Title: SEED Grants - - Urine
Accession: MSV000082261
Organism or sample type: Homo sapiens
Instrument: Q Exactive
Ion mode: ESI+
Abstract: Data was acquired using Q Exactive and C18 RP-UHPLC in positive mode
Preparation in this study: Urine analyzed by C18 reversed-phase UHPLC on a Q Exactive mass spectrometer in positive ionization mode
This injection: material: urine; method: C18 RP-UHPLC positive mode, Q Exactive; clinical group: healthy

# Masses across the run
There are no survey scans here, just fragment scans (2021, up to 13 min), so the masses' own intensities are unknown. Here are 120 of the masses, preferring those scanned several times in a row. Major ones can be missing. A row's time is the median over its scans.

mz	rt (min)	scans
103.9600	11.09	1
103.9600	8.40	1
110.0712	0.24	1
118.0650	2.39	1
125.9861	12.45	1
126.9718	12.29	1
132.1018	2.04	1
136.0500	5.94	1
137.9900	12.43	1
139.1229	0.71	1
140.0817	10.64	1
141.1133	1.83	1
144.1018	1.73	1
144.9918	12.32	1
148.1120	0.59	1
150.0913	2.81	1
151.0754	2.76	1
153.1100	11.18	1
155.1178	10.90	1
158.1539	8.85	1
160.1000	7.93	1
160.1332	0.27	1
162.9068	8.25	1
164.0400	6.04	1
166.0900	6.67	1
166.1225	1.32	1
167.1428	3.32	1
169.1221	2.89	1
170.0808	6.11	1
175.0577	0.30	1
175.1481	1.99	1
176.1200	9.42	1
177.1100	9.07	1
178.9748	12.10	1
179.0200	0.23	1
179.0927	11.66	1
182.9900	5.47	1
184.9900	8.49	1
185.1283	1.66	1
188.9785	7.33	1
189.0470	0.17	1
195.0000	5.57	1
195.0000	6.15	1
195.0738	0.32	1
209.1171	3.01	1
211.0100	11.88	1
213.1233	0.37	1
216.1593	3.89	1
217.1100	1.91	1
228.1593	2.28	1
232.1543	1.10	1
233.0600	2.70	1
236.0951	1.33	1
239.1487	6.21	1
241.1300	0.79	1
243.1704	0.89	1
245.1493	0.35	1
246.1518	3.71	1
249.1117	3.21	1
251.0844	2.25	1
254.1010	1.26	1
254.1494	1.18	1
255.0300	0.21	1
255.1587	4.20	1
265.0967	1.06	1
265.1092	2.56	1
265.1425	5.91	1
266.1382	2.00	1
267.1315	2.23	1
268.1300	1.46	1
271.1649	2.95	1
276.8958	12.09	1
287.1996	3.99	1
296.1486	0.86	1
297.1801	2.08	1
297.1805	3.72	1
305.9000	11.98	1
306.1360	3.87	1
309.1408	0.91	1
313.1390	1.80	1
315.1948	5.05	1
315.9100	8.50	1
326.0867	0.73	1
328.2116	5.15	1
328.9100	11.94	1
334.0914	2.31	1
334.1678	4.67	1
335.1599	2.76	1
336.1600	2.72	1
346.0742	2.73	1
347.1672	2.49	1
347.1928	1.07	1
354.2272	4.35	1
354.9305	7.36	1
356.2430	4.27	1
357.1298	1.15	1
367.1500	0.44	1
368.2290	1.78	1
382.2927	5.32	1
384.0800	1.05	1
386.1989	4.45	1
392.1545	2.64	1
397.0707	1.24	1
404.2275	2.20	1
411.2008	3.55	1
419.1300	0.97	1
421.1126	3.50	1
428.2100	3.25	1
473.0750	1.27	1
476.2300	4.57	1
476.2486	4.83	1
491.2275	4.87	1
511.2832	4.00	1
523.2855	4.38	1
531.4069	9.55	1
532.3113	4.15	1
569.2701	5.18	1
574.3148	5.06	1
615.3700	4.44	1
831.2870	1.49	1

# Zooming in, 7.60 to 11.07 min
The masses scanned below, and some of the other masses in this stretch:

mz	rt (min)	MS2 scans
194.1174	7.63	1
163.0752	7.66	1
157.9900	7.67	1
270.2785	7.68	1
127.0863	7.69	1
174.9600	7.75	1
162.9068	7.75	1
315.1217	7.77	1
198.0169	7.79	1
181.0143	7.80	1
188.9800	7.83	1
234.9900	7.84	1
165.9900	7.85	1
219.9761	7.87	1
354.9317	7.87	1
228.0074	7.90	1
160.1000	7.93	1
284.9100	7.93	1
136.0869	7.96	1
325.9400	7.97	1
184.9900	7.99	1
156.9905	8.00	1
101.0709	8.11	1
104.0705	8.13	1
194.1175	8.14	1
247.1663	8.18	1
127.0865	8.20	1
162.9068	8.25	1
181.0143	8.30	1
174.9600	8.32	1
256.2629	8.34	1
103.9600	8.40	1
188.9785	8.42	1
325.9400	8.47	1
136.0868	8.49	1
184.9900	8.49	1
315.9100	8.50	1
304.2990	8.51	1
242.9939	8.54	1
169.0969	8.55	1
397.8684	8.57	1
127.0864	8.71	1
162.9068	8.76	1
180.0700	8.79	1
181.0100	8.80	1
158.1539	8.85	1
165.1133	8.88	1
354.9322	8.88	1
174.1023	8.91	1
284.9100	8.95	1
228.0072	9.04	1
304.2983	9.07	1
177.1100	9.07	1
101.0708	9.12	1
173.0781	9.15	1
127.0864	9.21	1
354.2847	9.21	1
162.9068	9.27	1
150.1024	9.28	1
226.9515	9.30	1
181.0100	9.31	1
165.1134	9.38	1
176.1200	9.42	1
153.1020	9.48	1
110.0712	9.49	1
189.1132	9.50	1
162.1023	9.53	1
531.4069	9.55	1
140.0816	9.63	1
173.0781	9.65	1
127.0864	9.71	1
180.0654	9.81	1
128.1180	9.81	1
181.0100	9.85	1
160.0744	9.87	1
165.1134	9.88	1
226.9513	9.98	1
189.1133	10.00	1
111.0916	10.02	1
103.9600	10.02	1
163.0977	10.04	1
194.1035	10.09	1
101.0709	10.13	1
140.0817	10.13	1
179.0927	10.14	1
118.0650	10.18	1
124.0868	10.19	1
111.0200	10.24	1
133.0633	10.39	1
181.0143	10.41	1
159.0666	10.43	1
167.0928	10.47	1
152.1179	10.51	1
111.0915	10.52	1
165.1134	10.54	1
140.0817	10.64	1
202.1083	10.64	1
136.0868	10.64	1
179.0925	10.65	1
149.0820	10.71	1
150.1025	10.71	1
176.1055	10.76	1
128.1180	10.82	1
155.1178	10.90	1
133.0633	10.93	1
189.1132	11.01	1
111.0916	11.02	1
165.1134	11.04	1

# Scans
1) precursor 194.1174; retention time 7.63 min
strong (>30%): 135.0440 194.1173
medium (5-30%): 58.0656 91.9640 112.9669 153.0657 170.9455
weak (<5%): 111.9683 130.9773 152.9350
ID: Composition C11H16NO2+; not identified further.
Annotated peaks:
  194.1173: precursor
  135.0440: C8H7O2+ loss of C3H9N
  58.0656: C3H8N+

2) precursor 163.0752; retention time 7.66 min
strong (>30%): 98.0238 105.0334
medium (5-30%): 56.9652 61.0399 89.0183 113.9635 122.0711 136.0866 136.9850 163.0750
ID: Tentative composition C10H11O2+.

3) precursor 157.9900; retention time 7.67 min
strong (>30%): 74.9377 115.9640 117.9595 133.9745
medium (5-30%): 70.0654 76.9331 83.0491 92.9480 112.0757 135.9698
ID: Reads as inorganic or metal-containing ion.

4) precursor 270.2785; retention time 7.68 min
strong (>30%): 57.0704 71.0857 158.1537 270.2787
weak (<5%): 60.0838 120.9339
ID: Ion C17H36NO+, likely [M+H]+ of C17H35NO; structure open.
Chance of each structure for C17H35NO [M+H]+:
  N,N-bis(2-ethylhexyl)formamide, CCCCC(CC)CN(C=O)CC(CC)CCCC (28%)
  N,N-dioctylformamide, CCCCCCCCN(C=O)CCCCCCCC (6%)
  N-octylnonanamide, CCCCCCCCNC(=O)CCCCCCCC (4%)
  none of these (62%)
Annotated peaks:
  270.2787: precursor
  158.1537: C9H20NO+
  71.0857: C5H11+
  57.0704: C4H9+

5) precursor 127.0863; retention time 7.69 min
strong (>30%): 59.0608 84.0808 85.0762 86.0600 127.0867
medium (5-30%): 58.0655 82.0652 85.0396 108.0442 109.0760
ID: Composition C6H11N2O+; not identified further.
Annotated peaks:
  127.0867: precursor
  109.0760: C6H9N2+ loss of H2O
  86.0600: C4H8NO+ loss of C2H3N
  85.0762: C4H9N2+ loss of C2H2O
  85.0396: C3H5N2O+ loss of C3H6
  84.0808: C5H10N+ loss of HNCO
  82.0652: C5H8N+ loss of CH3NO
  59.0608: C2H7N2+ loss of C4H4O
  58.0655: C3H8N+ loss of C3H3NO

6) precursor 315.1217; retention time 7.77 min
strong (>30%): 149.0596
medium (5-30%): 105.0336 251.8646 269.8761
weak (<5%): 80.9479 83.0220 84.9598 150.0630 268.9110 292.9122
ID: Likely Diethylene glycol dibenzoate, O=C(OCCOCCOC(=O)c1ccccc1)c1ccccc1 (C18H18O5, [M+H]+). This scan alone may not settle the call.
Chance of each structure for C18H18O5 [M+H]+:
  Diethylene glycol dibenzoate, O=C(OCCOCCOC(=O)c1ccccc1)c1ccccc1 (72%)
  none of these (28%)
Annotated peaks:
  149.0596: C9H9O2+ (*CCOC(=O)c1ccccc1)
  105.0336: C7H5O+ benzoyl

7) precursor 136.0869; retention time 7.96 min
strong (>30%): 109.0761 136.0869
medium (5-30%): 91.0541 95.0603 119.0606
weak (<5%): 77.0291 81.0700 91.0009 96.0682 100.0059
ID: Composition C7H10N3+; not identified further.
Annotated peaks:
  136.0869: precursor
  119.0606: C7H7N2+ loss of NH3
  109.0761: C6H9N2+ loss of HCN
  95.0603: C5H7N2+ loss of C2H3N
  81.0700: C6H9+ loss of CHN3

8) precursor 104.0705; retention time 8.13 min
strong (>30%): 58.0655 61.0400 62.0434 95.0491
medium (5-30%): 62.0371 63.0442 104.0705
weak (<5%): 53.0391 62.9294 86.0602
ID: Ion C4H10NO2+, likely [M+H]+ of C4H9NO2; structure open. Likely class: Carboxylic acids and derivatives.
Chance of each structure for C4H9NO2 [M+H]+:
  2-aminobutyric acid, CCC(N)C(=O)O (22%)
  Dimethylglycine, CN(C)CC(=O)O (8%)
  none of these (70%)
Annotated peaks:
  104.0705: precursor
  86.0602: C4H8NO+ loss of H2O
  58.0655: C3H8N+ loss of CH2O2

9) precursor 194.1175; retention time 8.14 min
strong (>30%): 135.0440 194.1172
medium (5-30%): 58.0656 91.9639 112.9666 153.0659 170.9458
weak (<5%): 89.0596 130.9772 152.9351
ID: Composition C11H16NO2+; not identified further.
Annotated peaks:
  194.1172: precursor
  135.0440: C8H7O2+ loss of C3H9N
  58.0656: C3H8N+

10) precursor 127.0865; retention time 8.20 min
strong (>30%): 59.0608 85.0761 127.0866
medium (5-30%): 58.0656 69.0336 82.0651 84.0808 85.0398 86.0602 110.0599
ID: Composition C6H11N2O+; not identified further.
Annotated peaks:
  127.0866: precursor
  110.0599: C6H8NO+ loss of NH3
  86.0602: C4H8NO+ loss of C2H3N
  85.0761: C4H9N2+ loss of C2H2O
  85.0398: C3H5N2O+ loss of C3H6
  84.0808: C5H10N+ loss of HNCO
  82.0651: C5H8N+ loss of CH3NO
  69.0336: C4H5O+ loss of C2H6N2
  59.0608: C2H7N2+ loss of C4H4O
  58.0656: C3H8N+ loss of C3H3NO

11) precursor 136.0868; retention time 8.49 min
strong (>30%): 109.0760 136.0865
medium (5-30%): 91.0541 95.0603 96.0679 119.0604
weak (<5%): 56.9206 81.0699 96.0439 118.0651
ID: Composition C7H10N3+; not identified further.
Annotated peaks:
  136.0865: precursor
  119.0604: C7H7N2+ loss of NH3
  109.0760: C6H9N2+ loss of HCN
  95.0603: C5H7N2+ loss of C2H3N

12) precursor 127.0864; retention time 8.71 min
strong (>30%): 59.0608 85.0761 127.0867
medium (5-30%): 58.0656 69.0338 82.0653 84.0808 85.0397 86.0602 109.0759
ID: Composition C6H11N2O+; not identified further.
Annotated peaks:
  127.0867: precursor
  109.0759: C6H9N2+ loss of H2O
  86.0602: C4H8NO+ loss of C2H3N
  85.0761: C4H9N2+ loss of C2H2O
  85.0397: C3H5N2O+ loss of C3H6
  84.0808: C5H10N+ loss of HNCO
  82.0653: C5H8N+ loss of CH3NO
  69.0338: C4H5O+ loss of C2H6N2
  59.0608: C2H7N2+ loss of C4H4O
  58.0656: C3H8N+ loss of C3H3NO

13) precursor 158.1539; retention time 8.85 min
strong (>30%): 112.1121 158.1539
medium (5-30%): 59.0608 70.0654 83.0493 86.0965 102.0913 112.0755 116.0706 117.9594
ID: Ion C9H20NO+, likely [M+H]+ of C9H19NO; structure open.
Annotated peaks:
  158.1539: precursor
  112.1121: C7H14N+ loss of C2H6O
  102.0913: C5H12NO+ loss of C4H8
  86.0965: C5H12N+ loss of C4H8O
  83.0493: C5H7O+
  70.0654: C4H8N+ loss of C5H12O

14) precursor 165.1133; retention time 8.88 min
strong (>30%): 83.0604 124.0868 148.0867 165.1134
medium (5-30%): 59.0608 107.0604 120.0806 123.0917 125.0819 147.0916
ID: Composition C8H13N4+; not identified further.
Annotated peaks:
  165.1134: precursor
  148.0867: C8H10N3+ loss of NH3
  125.0819: C5H9N4+ loss of C3H4
  124.0868: C6H10N3+ loss of C2H3N
  123.0917: C7H11N2+ loss of CH2N2
  107.0604: C6H7N2+ loss of C2H6N2
  83.0604: C4H7N2+ loss of C4H6N2
  59.0608: C2H7N2+

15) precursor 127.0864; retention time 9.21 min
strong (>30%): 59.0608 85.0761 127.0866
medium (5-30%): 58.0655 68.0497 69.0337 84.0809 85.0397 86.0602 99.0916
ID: Composition C6H11N2O+; not identified further.
Annotated peaks:
  127.0866: precursor
  99.0916: C5H11N2+ loss of CO
  86.0602: C4H8NO+ loss of C2H3N
  85.0761: C4H9N2+ loss of C2H2O
  85.0397: C3H5N2O+ loss of C3H6
  84.0809: C5H10N+ loss of HNCO
  69.0337: C4H5O+ loss of C2H6N2
  68.0497: C4H6N+ loss of C2H5NO
  59.0608: C2H7N2+ loss of C4H4O
  58.0655: C3H8N+ loss of C3H3NO

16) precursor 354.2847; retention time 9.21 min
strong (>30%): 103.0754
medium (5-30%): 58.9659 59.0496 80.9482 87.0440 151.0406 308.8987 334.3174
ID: Ion C17H40NO6+, likely [M+NH4]+ of C17H36O6; structure open.
Chance of each structure for C17H36O6 [M+NH4]+:
  CCCCOCCOCCOCOCCOCCOCCCC (24%)
  none of these (76%)
Annotated peaks:
  103.0754: C5H11O2+
  87.0440: C4H7O2+
  59.0496: C3H7O+

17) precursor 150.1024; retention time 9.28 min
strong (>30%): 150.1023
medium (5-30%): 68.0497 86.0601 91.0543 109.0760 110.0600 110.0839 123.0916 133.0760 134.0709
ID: Composition C8H12N3+; not identified further.
Annotated peaks:
  150.1023: precursor
  134.0709: C7H8N3+ loss of CH4
  133.0760: C8H9N2+ loss of NH3
  123.0916: C7H11N2+ loss of HCN
  109.0760: C6H9N2+ loss of C2H3N
  91.0543: C7H7+ loss of CH5N3
  68.0497: C4H6N+ loss of C4H6N2

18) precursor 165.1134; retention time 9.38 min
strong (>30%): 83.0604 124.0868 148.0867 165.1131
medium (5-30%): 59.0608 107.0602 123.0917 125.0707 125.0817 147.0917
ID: Composition C8H13N4+; not identified further.
Annotated peaks:
  165.1131: precursor
  148.0867: C8H10N3+ loss of NH3
  125.0817: C5H9N4+ loss of C3H4
  124.0868: C6H10N3+ loss of C2H3N
  123.0917: C7H11N2+ loss of CH2N2
  107.0602: C6H7N2+ loss of C2H6N2
  83.0604: C4H7N2+ loss of C4H6N2
  59.0608: C2H7N2+

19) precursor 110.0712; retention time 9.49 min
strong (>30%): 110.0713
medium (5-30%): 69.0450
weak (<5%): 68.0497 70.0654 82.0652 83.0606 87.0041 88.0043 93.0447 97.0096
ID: Composition C5H8N3+; not identified further.
Annotated peaks:
  110.0713: precursor
  93.0447: C5H5N2+ loss of NH3
  83.0606: C4H7N2+ loss of HCN
  70.0654: C4H8N+ loss of CN2
  69.0450: C3H5N2+ loss of C2H3N
  68.0497: C4H6N+ loss of CH2N2

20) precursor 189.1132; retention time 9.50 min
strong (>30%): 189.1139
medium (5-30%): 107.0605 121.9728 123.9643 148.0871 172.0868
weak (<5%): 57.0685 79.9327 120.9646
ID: Composition C10H13N4+; not identified further.
Annotated peaks:
  189.1139: precursor
  172.0868: C10H10N3+ loss of NH3
  148.0871: C8H10N3+ loss of C2H3N
  107.0605: C6H7N2+ loss of C4H6N2

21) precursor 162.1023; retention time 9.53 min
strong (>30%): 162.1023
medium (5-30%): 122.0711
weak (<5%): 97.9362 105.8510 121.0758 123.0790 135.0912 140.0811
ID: Composition C9H12N3+; not identified further.
Annotated peaks:
  162.1023: precursor
  135.0912: C8H11N2+ loss of HCN
  123.0790: C6H9N3+•
  122.0711: C6H8N3+ loss of C3H4
  121.0758: C7H9N2+ loss of C2H3N

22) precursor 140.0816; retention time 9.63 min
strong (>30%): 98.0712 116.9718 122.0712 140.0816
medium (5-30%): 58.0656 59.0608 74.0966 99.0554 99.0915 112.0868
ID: Ion C6H10N3O+, likely [M+H]+ of C6H9N3O; structure open. Likely class: Organonitrogen compounds.
Annotated peaks:
  140.0816: precursor
  122.0712: C6H8N3+ loss of H2O
  112.0868: C5H10N3+ loss of CO
  99.0554: C4H7N2O+ loss of C2H3N
  98.0712: C4H8N3+ loss of C2H2O
  59.0608: C2H7N2+ loss of C4H3NO
  58.0656: C3H8N+ loss of C3H2N2O

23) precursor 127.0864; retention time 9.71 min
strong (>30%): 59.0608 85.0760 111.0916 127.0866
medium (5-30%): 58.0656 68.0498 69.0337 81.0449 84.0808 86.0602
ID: Ion C6H11N2O+, likely [M+H]+ of C6H10N2O; structure open.
Annotated peaks:
  127.0866: precursor
  86.0602: C4H8NO+ loss of C2H3N
  85.0760: C4H9N2+ loss of C2H2O
  84.0808: C5H10N+ loss of HNCO
  81.0449: C4H5N2+ loss of C2H6O
  69.0337: C4H5O+ loss of C2H6N2
  68.0498: C4H6N+ loss of C2H5NO
  59.0608: C2H7N2+ loss of C4H4O
  58.0656: C3H8N+ loss of C3H3NO

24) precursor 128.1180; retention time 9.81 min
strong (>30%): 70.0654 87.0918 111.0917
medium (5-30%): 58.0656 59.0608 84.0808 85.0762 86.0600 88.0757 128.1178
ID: Composition C6H14N3+; not identified further.
Annotated peaks:
  128.1178: precursor
  111.0917: C6H11N2+ loss of NH3
  87.0918: C4H11N2+ loss of C2H3N
  85.0762: C4H9N2+ loss of C2H5N
  84.0808: C5H10N+ loss of CH4N2
  70.0654: C4H8N+ loss of C2H6N2
  59.0608: C2H7N2+ loss of C4H7N
  58.0656: C3H8N+ loss of C3H6N2

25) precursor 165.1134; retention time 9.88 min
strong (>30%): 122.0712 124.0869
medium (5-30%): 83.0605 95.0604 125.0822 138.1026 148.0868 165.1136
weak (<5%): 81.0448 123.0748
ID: Composition C8H13N4+; not identified further.
Annotated peaks:
  165.1136: precursor
  148.0868: C8H10N3+ loss of NH3
  138.1026: C7H12N3+ loss of HCN
  125.0822: C5H9N4+ loss of C3H4
  124.0869: C6H10N3+ loss of C2H3N
  122.0712: C6H8N3+ loss of C2H5N
  95.0604: C5H7N2+ loss of C3H6N2
  83.0605: C4H7N2+ loss of C4H6N2

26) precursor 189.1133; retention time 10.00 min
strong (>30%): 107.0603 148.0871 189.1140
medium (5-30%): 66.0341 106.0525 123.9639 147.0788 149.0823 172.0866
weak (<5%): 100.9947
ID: Composition C10H13N4+; not identified further.
Annotated peaks:
  189.1140: precursor
  172.0866: C10H10N3+ loss of NH3
  149.0823: C7H9N4+ loss of C3H4
  148.0871: C8H10N3+ loss of C2H3N
  107.0603: C6H7N2+ loss of C4H6N2
  66.0341: C4H4N+

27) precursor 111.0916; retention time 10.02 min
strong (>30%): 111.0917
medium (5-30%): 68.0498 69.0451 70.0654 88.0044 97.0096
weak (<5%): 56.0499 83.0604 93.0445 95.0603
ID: Composition C6H11N2+; not identified further.
Annotated peaks:
  111.0917: precursor
  95.0603: C5H7N2+ loss of CH4
  83.0604: C4H7N2+ loss of C2H4
  70.0654: C4H8N+ loss of C2H3N
  69.0451: C3H5N2+ loss of C3H6
  68.0498: C4H6N+ loss of C2H5N
  56.0499: C3H6N+ loss of C3H5N

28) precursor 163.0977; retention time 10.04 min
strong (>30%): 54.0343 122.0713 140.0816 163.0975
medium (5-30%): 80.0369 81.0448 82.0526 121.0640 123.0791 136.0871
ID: Composition C8H11N4+; not identified further.
Annotated peaks:
  163.0975: precursor
  136.0871: C7H10N3+ loss of HCN
  123.0791: C6H9N3+•
  122.0713: C6H8N3+ loss of C2H3N
  121.0640: C6H7N3+•
  81.0448: C4H5N2+ loss of C4H6N2
  80.0369: C4H4N2+•
  54.0343: C3H4N+

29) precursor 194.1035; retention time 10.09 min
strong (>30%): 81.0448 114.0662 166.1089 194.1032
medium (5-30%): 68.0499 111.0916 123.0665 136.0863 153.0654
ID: Composition C8H12N5O+; not identified further.
Annotated peaks:
  194.1032: precursor
  166.1089: C7H12N5+ loss of CO
  136.0863: C7H10N3+ loss of CH2N2O
  123.0665: C5H7N4+ loss of C3H5NO
  114.0662: C4H8N3O+ loss of C4H4N2
  111.0916: C6H11N2+ loss of C2HN3O
  81.0448: C4H5N2+
  68.0499: C4H6N+

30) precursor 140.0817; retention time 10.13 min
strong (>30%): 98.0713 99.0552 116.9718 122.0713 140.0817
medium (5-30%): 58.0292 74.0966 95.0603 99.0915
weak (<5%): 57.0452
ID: Composition C6H10N3O+; not identified further.
Annotated peaks:
  140.0817: precursor
  122.0713: C6H8N3+ loss of H2O
  99.0552: C4H7N2O+ loss of C2H3N
  98.0713: C4H8N3+ loss of C2H2O
  95.0603: C5H7N2+ loss of CH3NO
  58.0292: C2H4NO+ loss of C4H6N2
  57.0452: C2H5N2+ loss of C4H5NO

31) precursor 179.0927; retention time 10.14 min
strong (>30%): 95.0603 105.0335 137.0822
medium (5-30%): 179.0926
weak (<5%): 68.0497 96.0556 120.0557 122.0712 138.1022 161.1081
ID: Tentative composition C8H11N4O+.
Annotated peaks:
  179.0926: precursor
  137.0822: C6H9N4+ loss of C2H2O
  122.0712: C6H8N3+ loss of C2H3NO
  96.0556: C4H6N3+ loss of C4H5NO
  95.0603: C5H7N2+ loss of C3H4N2O
  68.0497: C4H6N+

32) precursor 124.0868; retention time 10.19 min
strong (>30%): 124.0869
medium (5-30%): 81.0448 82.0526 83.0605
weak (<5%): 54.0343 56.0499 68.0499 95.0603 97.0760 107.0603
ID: Composition C6H10N3+; not identified further.
Annotated peaks:
  124.0869: precursor
  107.0603: C6H7N2+ loss of NH3
  97.0760: C5H9N2+ loss of HCN
  95.0603: C5H7N2+ loss of CH3N
  83.0605: C4H7N2+ loss of C2H3N
  81.0448: C4H5N2+ loss of C2H5N
  68.0499: C4H6N+ loss of C2H4N2
  56.0499: C3H6N+ loss of C3H4N2
  54.0343: C3H4N+ loss of C3H6N2

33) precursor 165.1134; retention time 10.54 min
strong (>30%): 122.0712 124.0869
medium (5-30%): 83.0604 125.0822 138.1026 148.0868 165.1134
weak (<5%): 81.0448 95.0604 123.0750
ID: Composition C8H13N4+; not identified further.
Annotated peaks:
  165.1134: precursor
  148.0868: C8H10N3+ loss of NH3
  138.1026: C7H12N3+ loss of HCN
  125.0822: C5H9N4+ loss of C3H4
  124.0869: C6H10N3+ loss of C2H3N
  122.0712: C6H8N3+ loss of C2H5N
  83.0604: C4H7N2+ loss of C4H6N2
  81.0448: C4H5N2+ loss of C4H8N2

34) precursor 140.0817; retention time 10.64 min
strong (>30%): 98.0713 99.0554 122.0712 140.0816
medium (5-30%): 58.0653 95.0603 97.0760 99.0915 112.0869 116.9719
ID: Composition C6H10N3O+; not identified further.
Annotated peaks:
  140.0816: precursor
  122.0712: C6H8N3+ loss of H2O
  112.0869: C5H10N3+ loss of CO
  99.0554: C4H7N2O+ loss of C2H3N
  98.0713: C4H8N3+ loss of C2H2O
  97.0760: C5H9N2+ loss of HNCO
  95.0603: C5H7N2+ loss of CH3NO
  58.0653: C3H8N+ loss of C3H2N2O

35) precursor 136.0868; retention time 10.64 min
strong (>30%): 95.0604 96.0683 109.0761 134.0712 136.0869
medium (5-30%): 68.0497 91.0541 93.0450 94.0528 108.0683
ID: Composition C7H10N3+; not identified further.
Annotated peaks:
  136.0869: precursor
  109.0761: C6H9N2+ loss of HCN
  108.0683: C6H8N2+•
  95.0604: C5H7N2+ loss of C2H3N
  94.0528: C5H6N2+•
  93.0450: C5H5N2+ loss of C2H5N
  68.0497: C4H6N+ loss of C3H4N2

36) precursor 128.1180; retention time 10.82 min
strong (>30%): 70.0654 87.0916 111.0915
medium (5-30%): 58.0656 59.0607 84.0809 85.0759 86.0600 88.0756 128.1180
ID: Composition C6H14N3+; not identified further.
Annotated peaks:
  128.1180: precursor
  111.0915: C6H11N2+ loss of NH3
  87.0916: C4H11N2+ loss of C2H3N
  85.0759: C4H9N2+ loss of C2H5N
  84.0809: C5H10N+ loss of CH4N2
  70.0654: C4H8N+ loss of C2H6N2
  59.0607: C2H7N2+ loss of C4H7N
  58.0656: C3H8N+ loss of C3H6N2

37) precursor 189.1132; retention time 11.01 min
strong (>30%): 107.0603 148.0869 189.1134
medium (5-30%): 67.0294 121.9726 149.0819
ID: Composition C10H13N4+; not identified further.
Annotated peaks:
  189.1134: precursor
  149.0819: C7H9N4+ loss of C3H4
  148.0869: C8H10N3+ loss of C2H3N
  107.0603: C6H7N2+ loss of C4H6N2
  67.0294: C3H3N2+

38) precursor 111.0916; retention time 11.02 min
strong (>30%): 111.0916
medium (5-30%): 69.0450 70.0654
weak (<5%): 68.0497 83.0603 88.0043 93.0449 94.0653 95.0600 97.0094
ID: Composition C6H11N2+; not identified further.
Annotated peaks:
  111.0916: precursor
  95.0600: C5H7N2+ loss of CH4
  94.0653: C6H8N+ loss of NH3
  83.0603: C4H7N2+ loss of C2H4
  70.0654: C4H8N+ loss of C2H3N
  69.0450: C3H5N2+ loss of C3H6
  68.0497: C4H6N+ loss of C2H5N

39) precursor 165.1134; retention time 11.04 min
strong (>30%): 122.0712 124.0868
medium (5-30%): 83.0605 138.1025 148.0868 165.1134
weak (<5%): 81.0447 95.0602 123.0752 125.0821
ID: Composition C8H13N4+; not identified further.
Annotated peaks:
  165.1134: precursor
  148.0868: C8H10N3+ loss of NH3
  138.1025: C7H12N3+ loss of HCN
  125.0821: C5H9N4+ loss of C3H4
  124.0868: C6H10N3+ loss of C2H3N
  122.0712: C6H8N3+ loss of C2H5N
  95.0602: C5H7N2+ loss of C3H6N2
  83.0605: C4H7N2+ loss of C4H6N2

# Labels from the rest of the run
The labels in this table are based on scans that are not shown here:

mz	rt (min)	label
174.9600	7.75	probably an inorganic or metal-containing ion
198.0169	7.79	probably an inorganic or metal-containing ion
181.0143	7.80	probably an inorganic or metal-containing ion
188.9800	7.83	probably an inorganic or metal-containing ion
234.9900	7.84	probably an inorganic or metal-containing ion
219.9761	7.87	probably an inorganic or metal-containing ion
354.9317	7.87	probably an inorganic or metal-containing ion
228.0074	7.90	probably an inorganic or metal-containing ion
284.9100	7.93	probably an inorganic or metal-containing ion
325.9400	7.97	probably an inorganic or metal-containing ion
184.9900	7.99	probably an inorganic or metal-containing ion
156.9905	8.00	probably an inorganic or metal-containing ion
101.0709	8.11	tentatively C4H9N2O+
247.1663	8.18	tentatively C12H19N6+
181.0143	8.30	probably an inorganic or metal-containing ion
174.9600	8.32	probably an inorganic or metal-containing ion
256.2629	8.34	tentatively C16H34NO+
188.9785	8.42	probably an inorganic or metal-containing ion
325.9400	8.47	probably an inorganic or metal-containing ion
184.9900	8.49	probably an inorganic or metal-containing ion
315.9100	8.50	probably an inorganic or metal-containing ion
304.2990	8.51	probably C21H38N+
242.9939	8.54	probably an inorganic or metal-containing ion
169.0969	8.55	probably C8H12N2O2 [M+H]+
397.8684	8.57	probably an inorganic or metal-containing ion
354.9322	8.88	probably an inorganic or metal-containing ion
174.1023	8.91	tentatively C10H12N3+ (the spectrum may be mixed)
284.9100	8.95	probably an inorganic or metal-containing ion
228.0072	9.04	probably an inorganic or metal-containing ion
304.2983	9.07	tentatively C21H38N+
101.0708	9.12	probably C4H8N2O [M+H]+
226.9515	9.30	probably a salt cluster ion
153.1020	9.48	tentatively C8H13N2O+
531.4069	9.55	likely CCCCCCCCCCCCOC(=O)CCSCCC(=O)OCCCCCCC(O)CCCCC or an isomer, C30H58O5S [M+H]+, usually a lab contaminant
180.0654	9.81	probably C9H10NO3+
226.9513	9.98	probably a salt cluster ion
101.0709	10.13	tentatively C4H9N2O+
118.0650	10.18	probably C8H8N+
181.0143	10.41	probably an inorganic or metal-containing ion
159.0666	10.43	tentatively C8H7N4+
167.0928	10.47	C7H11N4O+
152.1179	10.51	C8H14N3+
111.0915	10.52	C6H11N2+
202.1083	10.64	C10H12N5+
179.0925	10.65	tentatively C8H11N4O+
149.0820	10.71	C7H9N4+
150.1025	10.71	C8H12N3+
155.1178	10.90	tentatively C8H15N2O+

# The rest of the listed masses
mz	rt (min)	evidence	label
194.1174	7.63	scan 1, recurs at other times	C11H16NO2+ (perhaps background, or a peak's tail)
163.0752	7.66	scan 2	tentatively C10H11O2+
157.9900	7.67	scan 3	probably an inorganic or metal-containing ion
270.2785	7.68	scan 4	probably C17H35NO [M+H]+
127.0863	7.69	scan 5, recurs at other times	C6H11N2O+ (perhaps background, or a peak's tail)
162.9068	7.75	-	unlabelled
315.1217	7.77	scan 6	likely Diethylene glycol dibenzoate, C18H18O5 [M+H]+, usually a lab contaminant
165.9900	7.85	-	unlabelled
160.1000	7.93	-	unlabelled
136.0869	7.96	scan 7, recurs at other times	C7H10N3+ (perhaps background, or a peak's tail)
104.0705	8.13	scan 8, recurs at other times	probably C4H9NO2 [M+H]+ (perhaps background, or a peak's tail)
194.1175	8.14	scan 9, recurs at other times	C11H16NO2+ (perhaps background, or a peak's tail)
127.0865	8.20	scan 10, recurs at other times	C6H11N2O+ (perhaps background, or a peak's tail)
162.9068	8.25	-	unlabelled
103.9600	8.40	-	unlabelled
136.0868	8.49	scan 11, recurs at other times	C7H10N3+ (perhaps background, or a peak's tail)
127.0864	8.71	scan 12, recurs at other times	C6H11N2O+ (perhaps background, or a peak's tail)
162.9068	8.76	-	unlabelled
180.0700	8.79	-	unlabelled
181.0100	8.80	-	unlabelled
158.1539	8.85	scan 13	probably C9H19NO [M+H]+
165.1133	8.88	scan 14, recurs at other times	C8H13N4+ (perhaps background, or a peak's tail)
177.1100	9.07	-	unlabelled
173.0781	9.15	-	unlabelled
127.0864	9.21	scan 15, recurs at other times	C6H11N2O+ (perhaps background, or a peak's tail)
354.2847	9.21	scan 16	probably C17H36O6 [M+NH4]+
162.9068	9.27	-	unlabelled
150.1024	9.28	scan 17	C8H12N3+
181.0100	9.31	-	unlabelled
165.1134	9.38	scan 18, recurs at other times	C8H13N4+ (perhaps background, or a peak's tail)
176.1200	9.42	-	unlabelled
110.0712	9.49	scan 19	C5H8N3+
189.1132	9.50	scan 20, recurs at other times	C10H13N4+ (perhaps background, or a peak's tail)
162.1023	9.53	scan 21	C9H12N3+
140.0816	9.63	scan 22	probably C6H9N3O [M+H]+
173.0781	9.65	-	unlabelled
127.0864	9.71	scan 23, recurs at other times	probably C6H10N2O [M+H]+ (perhaps background, or a peak's tail)
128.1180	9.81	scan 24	C6H14N3+
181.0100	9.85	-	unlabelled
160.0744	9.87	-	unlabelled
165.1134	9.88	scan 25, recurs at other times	C8H13N4+ (perhaps background, or a peak's tail)
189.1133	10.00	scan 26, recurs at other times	C10H13N4+ (perhaps background, or a peak's tail)
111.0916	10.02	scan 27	C6H11N2+
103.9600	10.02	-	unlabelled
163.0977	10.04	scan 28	C8H11N4+
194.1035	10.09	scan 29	C8H12N5O+
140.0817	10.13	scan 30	C6H10N3O+
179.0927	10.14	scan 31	tentatively C8H11N4O+
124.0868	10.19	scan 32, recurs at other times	C6H10N3+ (perhaps background, or a peak's tail)
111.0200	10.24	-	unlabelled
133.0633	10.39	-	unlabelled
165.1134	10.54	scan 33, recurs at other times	C8H13N4+ (perhaps background, or a peak's tail)
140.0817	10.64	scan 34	C6H10N3O+
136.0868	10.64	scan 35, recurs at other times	C7H10N3+ (perhaps background, or a peak's tail)
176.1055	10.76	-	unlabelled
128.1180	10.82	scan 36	C6H14N3+
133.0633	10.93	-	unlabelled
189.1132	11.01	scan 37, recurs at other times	C10H13N4+ (perhaps background, or a peak's tail)
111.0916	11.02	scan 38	C6H11N2+
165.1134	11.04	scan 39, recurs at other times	C8H13N4+ (perhaps background, or a peak's tail)